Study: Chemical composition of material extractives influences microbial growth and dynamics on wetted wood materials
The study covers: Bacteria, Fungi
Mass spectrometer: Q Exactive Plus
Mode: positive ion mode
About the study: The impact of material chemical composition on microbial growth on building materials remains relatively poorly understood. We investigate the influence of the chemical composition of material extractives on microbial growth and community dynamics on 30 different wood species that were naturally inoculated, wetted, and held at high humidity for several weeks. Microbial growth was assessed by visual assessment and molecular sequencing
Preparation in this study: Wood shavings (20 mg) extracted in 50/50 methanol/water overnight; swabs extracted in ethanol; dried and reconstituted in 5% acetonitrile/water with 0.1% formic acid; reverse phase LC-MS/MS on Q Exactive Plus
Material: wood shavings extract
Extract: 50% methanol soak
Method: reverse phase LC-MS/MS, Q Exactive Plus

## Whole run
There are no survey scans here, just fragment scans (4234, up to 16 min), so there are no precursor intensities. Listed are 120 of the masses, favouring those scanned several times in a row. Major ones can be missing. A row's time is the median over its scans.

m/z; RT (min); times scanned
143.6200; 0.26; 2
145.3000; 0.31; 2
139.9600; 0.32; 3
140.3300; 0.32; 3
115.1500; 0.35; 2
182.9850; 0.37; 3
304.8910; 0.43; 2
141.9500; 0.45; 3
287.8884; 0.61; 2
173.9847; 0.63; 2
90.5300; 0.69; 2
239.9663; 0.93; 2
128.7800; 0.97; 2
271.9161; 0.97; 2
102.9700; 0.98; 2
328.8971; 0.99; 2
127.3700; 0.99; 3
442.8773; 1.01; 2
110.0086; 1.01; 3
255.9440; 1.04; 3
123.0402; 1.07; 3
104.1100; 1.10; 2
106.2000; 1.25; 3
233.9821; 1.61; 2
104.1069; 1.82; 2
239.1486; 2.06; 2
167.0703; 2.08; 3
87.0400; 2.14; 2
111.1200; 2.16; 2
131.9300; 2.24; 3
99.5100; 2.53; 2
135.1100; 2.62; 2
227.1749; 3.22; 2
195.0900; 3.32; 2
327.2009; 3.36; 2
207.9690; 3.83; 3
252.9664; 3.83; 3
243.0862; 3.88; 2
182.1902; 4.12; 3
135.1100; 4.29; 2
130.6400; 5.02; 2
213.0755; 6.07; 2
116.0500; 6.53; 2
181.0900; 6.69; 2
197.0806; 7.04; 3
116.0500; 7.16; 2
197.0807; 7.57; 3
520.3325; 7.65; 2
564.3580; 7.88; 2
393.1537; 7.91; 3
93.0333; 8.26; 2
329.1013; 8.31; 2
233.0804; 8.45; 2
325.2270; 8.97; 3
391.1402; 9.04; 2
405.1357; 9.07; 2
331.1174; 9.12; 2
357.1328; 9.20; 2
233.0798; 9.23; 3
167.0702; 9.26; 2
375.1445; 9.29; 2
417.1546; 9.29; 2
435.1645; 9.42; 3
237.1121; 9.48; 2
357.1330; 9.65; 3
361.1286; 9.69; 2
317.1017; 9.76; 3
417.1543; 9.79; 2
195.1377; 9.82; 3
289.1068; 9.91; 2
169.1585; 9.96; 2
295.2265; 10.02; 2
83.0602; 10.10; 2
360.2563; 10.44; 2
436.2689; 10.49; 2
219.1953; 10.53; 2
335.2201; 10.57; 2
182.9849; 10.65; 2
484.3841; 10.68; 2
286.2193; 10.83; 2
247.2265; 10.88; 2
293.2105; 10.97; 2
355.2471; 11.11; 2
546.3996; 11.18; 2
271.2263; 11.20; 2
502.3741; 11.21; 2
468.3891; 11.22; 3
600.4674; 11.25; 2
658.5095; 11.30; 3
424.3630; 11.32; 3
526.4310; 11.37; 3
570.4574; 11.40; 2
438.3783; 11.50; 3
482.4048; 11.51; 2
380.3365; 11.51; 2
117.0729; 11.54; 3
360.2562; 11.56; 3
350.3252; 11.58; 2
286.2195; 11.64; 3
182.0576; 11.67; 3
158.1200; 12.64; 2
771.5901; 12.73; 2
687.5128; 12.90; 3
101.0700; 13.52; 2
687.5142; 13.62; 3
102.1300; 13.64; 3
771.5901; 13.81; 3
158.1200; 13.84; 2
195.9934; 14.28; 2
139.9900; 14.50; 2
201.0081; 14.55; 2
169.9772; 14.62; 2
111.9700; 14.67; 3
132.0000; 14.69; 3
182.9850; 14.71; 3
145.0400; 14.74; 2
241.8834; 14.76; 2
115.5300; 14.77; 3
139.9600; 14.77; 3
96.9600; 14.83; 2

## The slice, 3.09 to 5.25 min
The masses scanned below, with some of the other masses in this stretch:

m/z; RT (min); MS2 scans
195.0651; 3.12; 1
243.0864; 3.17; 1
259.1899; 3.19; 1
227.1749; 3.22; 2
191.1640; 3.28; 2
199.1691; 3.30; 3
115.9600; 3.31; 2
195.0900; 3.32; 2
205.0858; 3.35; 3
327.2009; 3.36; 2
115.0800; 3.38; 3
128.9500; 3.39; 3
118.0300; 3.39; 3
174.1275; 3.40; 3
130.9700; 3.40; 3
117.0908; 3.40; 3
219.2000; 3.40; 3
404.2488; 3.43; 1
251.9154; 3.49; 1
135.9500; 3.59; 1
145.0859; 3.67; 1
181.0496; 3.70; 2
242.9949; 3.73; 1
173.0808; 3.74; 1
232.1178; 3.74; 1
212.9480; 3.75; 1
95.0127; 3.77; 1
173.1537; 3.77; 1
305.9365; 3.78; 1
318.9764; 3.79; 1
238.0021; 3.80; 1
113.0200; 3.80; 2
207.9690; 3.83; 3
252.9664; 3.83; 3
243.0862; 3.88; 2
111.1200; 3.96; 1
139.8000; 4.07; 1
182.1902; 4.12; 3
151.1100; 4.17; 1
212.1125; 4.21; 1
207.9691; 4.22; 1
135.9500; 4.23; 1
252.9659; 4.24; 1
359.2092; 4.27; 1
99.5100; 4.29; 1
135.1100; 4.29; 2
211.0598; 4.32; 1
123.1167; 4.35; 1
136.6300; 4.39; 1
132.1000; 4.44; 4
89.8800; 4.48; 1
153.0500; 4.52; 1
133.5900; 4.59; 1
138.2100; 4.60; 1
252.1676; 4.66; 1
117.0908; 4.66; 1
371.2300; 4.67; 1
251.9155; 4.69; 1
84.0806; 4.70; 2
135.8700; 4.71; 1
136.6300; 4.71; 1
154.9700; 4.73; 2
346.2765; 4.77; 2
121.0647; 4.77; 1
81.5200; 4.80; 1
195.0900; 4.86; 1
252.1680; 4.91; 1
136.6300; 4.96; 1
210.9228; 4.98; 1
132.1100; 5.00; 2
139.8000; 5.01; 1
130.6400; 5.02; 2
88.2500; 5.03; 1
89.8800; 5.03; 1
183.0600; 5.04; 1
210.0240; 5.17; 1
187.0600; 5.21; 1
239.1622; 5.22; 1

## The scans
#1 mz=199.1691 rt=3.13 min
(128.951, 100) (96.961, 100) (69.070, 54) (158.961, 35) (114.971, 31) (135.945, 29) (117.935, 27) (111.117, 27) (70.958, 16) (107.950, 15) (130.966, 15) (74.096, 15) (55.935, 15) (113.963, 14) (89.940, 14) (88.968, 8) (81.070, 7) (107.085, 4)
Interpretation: Ion formula probably C12H23O2+. Much of the strong signal is not assigned to this ion.

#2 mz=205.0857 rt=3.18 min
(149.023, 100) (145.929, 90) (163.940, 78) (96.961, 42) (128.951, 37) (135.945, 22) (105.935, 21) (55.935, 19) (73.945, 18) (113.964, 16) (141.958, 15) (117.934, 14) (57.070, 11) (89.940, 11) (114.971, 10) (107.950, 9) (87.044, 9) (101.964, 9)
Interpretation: [M+H-H2O]+ of C12H14O4; best candidate, uncertain: Monobutyl phthalate, CCCCOC(=O)c1ccccc1C(=O)O. Much of the strong signal is not assigned to this ion.

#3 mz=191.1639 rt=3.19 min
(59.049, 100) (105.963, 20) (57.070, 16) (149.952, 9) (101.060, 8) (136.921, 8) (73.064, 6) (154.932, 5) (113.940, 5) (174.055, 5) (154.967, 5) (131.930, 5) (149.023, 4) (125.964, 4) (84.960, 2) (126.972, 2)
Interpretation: Likely formula C10H22O3 ([M+H]+, ion C10H23O3+). Confidence 0.81. Likely class: Organooxygen compounds.
Annotated peaks: 57.070 C4H9+; 59.049 C3H7O+; 73.064 C4H9O+; 101.060 C5H9O2+
Ranked candidates for C10H22O3 [M+H]+: 0.18 1-(1-butoxypropan-2-yloxy)propan-2-ol, CCCCOCC(C)OCC(C)O; 0.05 2-(2-butoxypropoxy)propan-1-ol, CCCCOC(C)COC(C)CO; 0.77 not listed

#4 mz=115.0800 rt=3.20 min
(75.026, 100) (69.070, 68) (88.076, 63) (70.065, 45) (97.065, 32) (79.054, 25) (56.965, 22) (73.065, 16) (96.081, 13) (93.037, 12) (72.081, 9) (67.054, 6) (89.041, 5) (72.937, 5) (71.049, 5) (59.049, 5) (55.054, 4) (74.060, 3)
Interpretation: No formula scored well. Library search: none.

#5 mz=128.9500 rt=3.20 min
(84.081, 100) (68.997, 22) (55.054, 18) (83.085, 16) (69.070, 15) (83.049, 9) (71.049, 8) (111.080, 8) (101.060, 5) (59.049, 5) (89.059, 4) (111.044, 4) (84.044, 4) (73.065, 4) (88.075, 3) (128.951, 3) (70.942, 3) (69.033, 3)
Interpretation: No formula scored well. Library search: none.

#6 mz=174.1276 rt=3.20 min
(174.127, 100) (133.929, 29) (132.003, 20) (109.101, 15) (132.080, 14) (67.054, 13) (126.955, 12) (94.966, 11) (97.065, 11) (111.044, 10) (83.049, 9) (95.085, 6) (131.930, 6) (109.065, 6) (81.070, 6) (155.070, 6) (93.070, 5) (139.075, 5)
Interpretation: Ion formula probably C12H16N+. This scan alone may not settle the call.

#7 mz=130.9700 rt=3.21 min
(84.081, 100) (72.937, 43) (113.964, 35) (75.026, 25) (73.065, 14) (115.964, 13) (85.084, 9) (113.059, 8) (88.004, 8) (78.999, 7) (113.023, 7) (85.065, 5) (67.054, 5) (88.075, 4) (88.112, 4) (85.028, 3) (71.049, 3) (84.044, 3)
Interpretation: No formula scored well. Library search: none.

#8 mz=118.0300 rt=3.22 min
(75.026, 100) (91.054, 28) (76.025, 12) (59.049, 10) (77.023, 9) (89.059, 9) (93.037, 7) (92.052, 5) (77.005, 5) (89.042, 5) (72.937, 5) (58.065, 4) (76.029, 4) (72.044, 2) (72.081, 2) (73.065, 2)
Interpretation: Ion formula probably C4H8NOS+. Confidence 0.84.
Annotated peaks: 58.065 C3H8N+ (loss of COS); 59.049 C3H7O+ (loss of CHNS); 75.026 C3H7S+ (loss of HNCO); 77.005 C2H5OS+ (loss of C2H3N)

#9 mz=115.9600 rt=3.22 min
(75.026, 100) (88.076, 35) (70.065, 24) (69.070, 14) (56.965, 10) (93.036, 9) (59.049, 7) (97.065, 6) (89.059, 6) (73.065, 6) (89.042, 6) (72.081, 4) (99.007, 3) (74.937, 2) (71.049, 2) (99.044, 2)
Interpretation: No formula scored well. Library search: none.

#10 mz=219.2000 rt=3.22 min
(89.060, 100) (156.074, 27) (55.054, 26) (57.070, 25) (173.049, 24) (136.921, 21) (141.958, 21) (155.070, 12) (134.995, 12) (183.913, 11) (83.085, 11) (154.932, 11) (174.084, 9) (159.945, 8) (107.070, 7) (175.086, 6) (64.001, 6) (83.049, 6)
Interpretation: No formula scored well. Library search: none.

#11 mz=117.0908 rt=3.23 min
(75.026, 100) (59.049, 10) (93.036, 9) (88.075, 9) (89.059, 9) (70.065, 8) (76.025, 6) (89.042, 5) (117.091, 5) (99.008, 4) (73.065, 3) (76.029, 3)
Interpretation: Composition C6H13O2+; not identified further. This scan alone may not settle the call. Much of the strong signal is not assigned to this ion.

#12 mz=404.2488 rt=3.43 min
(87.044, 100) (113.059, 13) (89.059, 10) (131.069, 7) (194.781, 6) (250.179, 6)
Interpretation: By mass alone: 89.059 C4H9O2+, 87.044 C4H7O2+. Formula candidates: C20H38NO5S+, score 0.13. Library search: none.

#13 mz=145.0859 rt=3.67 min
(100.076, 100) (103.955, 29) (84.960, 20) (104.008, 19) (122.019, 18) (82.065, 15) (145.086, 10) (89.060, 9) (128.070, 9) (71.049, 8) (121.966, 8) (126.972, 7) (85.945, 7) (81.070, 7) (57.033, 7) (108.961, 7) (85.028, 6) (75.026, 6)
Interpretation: Likely formula C7H12O3 ([M+H]+, ion C7H13O3+). Much of the strong signal is not assigned to this ion.

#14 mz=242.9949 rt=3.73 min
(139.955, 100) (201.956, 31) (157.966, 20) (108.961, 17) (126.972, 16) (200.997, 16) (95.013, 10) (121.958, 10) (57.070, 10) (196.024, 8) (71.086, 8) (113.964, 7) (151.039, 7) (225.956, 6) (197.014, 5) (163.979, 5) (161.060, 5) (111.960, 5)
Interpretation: No formula scored well. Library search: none.

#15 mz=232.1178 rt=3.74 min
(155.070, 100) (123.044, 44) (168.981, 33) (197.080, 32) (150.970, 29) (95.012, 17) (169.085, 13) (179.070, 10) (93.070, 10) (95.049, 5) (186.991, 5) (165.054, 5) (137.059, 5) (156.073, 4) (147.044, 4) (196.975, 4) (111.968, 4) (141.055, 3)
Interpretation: Ion formula probably C10H18NO5+. Confidence 0.83.
Annotated peaks: 93.070 C7H9+; 95.012 C5H3O2+; 95.049 C6H7O+; 123.044 C7H7O2+; 137.059 C8H9O2+; 155.070 C8H11O3+ (loss of C2H7NO2); 165.054 C9H9O3+; 169.085 C9H13O3+ (loss of CH5NO2); 179.070 C10H11O3+ (loss of 2 H2O + NH3); 197.080 C10H13O4+ (loss of H2O + NH3)

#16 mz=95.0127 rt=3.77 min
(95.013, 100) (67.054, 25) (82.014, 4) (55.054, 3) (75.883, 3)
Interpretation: Ion formula probably C5H3O2+.

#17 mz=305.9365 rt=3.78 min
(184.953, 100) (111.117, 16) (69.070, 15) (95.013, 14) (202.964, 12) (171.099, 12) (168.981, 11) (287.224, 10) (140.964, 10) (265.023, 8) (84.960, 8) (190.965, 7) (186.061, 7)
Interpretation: By mass alone: 95.013 C5H3O2+, 69.070 C5H9+. No formula scored well. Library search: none.

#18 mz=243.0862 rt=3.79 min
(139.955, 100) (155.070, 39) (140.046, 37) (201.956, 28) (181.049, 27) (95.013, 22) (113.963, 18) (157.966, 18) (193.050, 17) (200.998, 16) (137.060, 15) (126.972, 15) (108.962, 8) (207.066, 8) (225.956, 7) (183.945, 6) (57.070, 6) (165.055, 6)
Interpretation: Ion formula probably C11H15O6+. Another ion of the same compound would help confirm this. Much of the strong signal is not assigned to this ion.

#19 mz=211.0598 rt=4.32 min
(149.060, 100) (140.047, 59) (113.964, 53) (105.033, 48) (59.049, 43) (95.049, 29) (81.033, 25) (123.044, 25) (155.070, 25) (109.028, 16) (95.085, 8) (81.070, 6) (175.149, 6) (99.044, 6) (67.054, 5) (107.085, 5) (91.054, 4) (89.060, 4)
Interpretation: Likely formula C10H10O5 ([M+H]+, ion C10H11O5+). Confidence 0.92.
Annotated peaks: 59.049 C3H7O+; 67.054 C5H7+; 81.033 C5H5O+; 81.070 C6H9+; 91.054 C7H7+; 95.049 C6H7O+; 95.085 C7H11+; 99.044 C5H7O2+; 105.033 C7H5O+; 109.028 C6H5O2+; 123.044 C7H7O2+ (loss of C3H4O3); 149.060 C9H9O2+ (loss of CH2O3); 155.070 C8H11O3+ (loss of C2O2)
Ranked candidates for C10H10O5 [M+H]+: 0.19 COc1cc(C=O)cc(OC)c1OC=O (in silico); 0.08 2-(4-hydroxy-3,5-dimethoxyphenyl)-2-oxoacetaldehyde, COc1cc(C(=O)C=O)cc(OC)c1O; 0.73 not listed

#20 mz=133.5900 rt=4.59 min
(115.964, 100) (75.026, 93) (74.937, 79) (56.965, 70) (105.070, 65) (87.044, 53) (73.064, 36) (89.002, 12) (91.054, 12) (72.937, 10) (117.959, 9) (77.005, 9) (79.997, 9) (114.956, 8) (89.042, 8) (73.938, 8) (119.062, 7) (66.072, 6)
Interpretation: No formula scored well. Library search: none.

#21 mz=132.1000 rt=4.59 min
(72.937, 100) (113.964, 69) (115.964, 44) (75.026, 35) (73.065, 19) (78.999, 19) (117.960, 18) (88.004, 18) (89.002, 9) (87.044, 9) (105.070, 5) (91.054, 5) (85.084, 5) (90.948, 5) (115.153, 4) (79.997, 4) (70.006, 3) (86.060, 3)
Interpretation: By mass alone: 87.044 C4H7O2+. No formula scored well. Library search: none.

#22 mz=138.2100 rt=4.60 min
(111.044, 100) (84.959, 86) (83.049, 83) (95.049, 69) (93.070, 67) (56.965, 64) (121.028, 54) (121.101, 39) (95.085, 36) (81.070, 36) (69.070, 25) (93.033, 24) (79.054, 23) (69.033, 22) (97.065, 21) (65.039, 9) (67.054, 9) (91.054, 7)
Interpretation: No formula scored well. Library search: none.

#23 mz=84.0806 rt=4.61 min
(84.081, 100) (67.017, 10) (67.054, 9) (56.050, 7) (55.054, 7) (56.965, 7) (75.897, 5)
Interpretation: Composition C5H10N+; not identified further. Confidence 1.00.
Annotated peaks: 55.054 C4H7+ (loss of CH3N); 56.050 C3H6N+ (loss of C2H4); 67.054 C5H7+ (loss of NH3); 84.081 precursor

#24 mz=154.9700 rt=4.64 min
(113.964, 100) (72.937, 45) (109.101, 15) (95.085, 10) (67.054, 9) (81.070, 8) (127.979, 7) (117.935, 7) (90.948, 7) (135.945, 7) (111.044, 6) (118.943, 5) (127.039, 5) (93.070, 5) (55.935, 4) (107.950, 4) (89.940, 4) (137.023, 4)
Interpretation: Reads as inorganic or metal-containing ion. Confidence 0.80.

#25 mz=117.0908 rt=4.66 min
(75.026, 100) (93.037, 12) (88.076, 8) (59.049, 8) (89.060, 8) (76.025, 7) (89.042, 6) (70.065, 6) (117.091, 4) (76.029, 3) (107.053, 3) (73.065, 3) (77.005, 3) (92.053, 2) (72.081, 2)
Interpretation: Ion formula probably C6H13O2+. Another ion of the same compound would help confirm this. Much of the strong signal is not assigned to this ion.

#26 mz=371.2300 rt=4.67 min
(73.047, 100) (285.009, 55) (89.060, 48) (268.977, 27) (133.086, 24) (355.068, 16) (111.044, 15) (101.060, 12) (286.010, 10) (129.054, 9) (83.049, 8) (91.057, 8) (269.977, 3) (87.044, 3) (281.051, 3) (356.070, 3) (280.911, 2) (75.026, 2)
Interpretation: Reads as siloxane background ion. Confidence 0.95.

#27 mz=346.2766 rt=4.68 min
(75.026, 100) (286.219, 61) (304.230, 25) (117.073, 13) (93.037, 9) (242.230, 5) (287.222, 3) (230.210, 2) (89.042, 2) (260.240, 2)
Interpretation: Neutral losses: C3H6 to 304.230. Formula candidates: C19H40NO2S+, score 0.23. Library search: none.

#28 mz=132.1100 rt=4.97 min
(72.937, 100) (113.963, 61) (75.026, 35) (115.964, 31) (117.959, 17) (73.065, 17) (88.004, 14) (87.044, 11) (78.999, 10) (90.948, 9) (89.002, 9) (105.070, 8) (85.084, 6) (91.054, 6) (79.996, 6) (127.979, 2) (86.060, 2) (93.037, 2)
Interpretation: Ion formula probably C7H15O2+. The selected precursor is its M+1 isotope peak.

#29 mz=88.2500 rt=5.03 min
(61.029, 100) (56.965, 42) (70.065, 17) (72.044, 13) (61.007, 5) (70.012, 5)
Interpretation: No formula scored well. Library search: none.

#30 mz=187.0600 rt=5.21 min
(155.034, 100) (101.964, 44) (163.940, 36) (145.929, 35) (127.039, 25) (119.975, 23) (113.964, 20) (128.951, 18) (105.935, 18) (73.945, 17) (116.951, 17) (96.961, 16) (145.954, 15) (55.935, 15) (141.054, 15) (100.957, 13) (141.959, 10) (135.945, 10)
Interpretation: Likely formula C8H10O5 ([M+H]+, ion C8H11O5+). Much of the strong signal is not assigned to this ion.

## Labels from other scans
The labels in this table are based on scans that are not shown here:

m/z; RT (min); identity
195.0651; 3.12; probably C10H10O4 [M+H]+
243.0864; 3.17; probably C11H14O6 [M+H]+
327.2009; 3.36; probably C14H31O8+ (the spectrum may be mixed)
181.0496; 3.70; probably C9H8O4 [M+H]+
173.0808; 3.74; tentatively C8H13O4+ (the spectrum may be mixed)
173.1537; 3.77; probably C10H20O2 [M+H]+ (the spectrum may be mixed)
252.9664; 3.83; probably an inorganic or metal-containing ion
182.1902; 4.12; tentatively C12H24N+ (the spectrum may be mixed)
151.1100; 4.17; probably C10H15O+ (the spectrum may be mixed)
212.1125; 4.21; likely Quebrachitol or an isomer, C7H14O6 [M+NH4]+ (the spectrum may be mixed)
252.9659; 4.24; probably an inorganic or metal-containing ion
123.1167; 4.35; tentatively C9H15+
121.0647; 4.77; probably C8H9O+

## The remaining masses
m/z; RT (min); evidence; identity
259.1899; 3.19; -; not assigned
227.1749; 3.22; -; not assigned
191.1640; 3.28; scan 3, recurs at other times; probably C10H22O3 [M+H]+ (perhaps background, or a peak's tail)
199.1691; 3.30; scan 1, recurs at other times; tentatively C12H23O2+ (the spectrum may be mixed) (perhaps background, or a peak's tail)
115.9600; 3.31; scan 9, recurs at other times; not assigned (perhaps background, or a peak's tail)
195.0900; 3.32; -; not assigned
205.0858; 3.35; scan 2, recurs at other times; tentatively Monobutyl phthalate, C12H14O4 [M+H-H2O]+ (the spectrum may be mixed), usually a lab contaminant (perhaps background, or a peak's tail)
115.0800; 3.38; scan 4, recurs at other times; not assigned (perhaps background, or a peak's tail)
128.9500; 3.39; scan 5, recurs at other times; not assigned (perhaps background, or a peak's tail)
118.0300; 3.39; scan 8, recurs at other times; tentatively C4H8NOS+ (perhaps background, or a peak's tail)
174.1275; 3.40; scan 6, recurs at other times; tentatively C12H16N+ (perhaps background, or a peak's tail)
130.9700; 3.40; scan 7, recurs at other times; not assigned (perhaps background, or a peak's tail)
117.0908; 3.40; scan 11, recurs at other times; probably C6H13O2+ (the spectrum may be mixed) (perhaps background, or a peak's tail)
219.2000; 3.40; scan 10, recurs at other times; not assigned (perhaps background, or a peak's tail)
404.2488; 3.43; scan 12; not assigned
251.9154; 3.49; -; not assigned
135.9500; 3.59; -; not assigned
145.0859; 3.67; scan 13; probably C7H12O3 [M+H]+ (the spectrum may be mixed)
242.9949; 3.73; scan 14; not assigned
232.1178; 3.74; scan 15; tentatively C10H18NO5+
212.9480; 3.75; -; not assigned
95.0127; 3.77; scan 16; tentatively C5H3O2+
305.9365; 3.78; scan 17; not assigned
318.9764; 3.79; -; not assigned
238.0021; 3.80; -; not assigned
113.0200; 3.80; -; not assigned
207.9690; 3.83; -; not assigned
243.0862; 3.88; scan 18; tentatively C11H15O6+ (the spectrum may be mixed)
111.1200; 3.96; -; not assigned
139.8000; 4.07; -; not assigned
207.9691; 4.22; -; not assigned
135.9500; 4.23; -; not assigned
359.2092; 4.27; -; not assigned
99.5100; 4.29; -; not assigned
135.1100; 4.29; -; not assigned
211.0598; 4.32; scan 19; probably C10H10O5 [M+H]+
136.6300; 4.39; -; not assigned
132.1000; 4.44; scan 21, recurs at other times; not assigned (perhaps background, or a peak's tail)
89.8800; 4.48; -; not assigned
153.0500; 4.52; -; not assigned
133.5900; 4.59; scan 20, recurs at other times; not assigned (perhaps background, or a peak's tail)
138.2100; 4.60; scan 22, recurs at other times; not assigned (perhaps background, or a peak's tail)
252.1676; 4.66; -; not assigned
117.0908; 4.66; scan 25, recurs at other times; tentatively C6H13O2+ (the spectrum may be mixed) (perhaps background, or a peak's tail)
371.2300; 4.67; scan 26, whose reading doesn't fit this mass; not assigned
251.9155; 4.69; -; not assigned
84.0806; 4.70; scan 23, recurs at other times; C5H10N+ (perhaps background, or a peak's tail)
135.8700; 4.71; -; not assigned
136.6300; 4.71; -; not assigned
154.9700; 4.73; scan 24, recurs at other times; probably an inorganic or metal-containing ion (perhaps background, or a peak's tail)
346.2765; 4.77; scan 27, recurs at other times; not assigned (perhaps background, or a peak's tail)
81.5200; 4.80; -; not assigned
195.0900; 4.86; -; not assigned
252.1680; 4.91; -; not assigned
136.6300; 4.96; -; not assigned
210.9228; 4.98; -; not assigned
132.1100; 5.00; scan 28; perhaps an isotope peak of C7H15O2+
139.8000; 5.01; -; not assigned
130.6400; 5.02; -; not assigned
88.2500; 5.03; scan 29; not assigned
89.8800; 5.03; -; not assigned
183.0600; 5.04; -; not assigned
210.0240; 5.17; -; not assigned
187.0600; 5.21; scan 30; probably C8H10O5 [M+H]+ (the spectrum may be mixed)
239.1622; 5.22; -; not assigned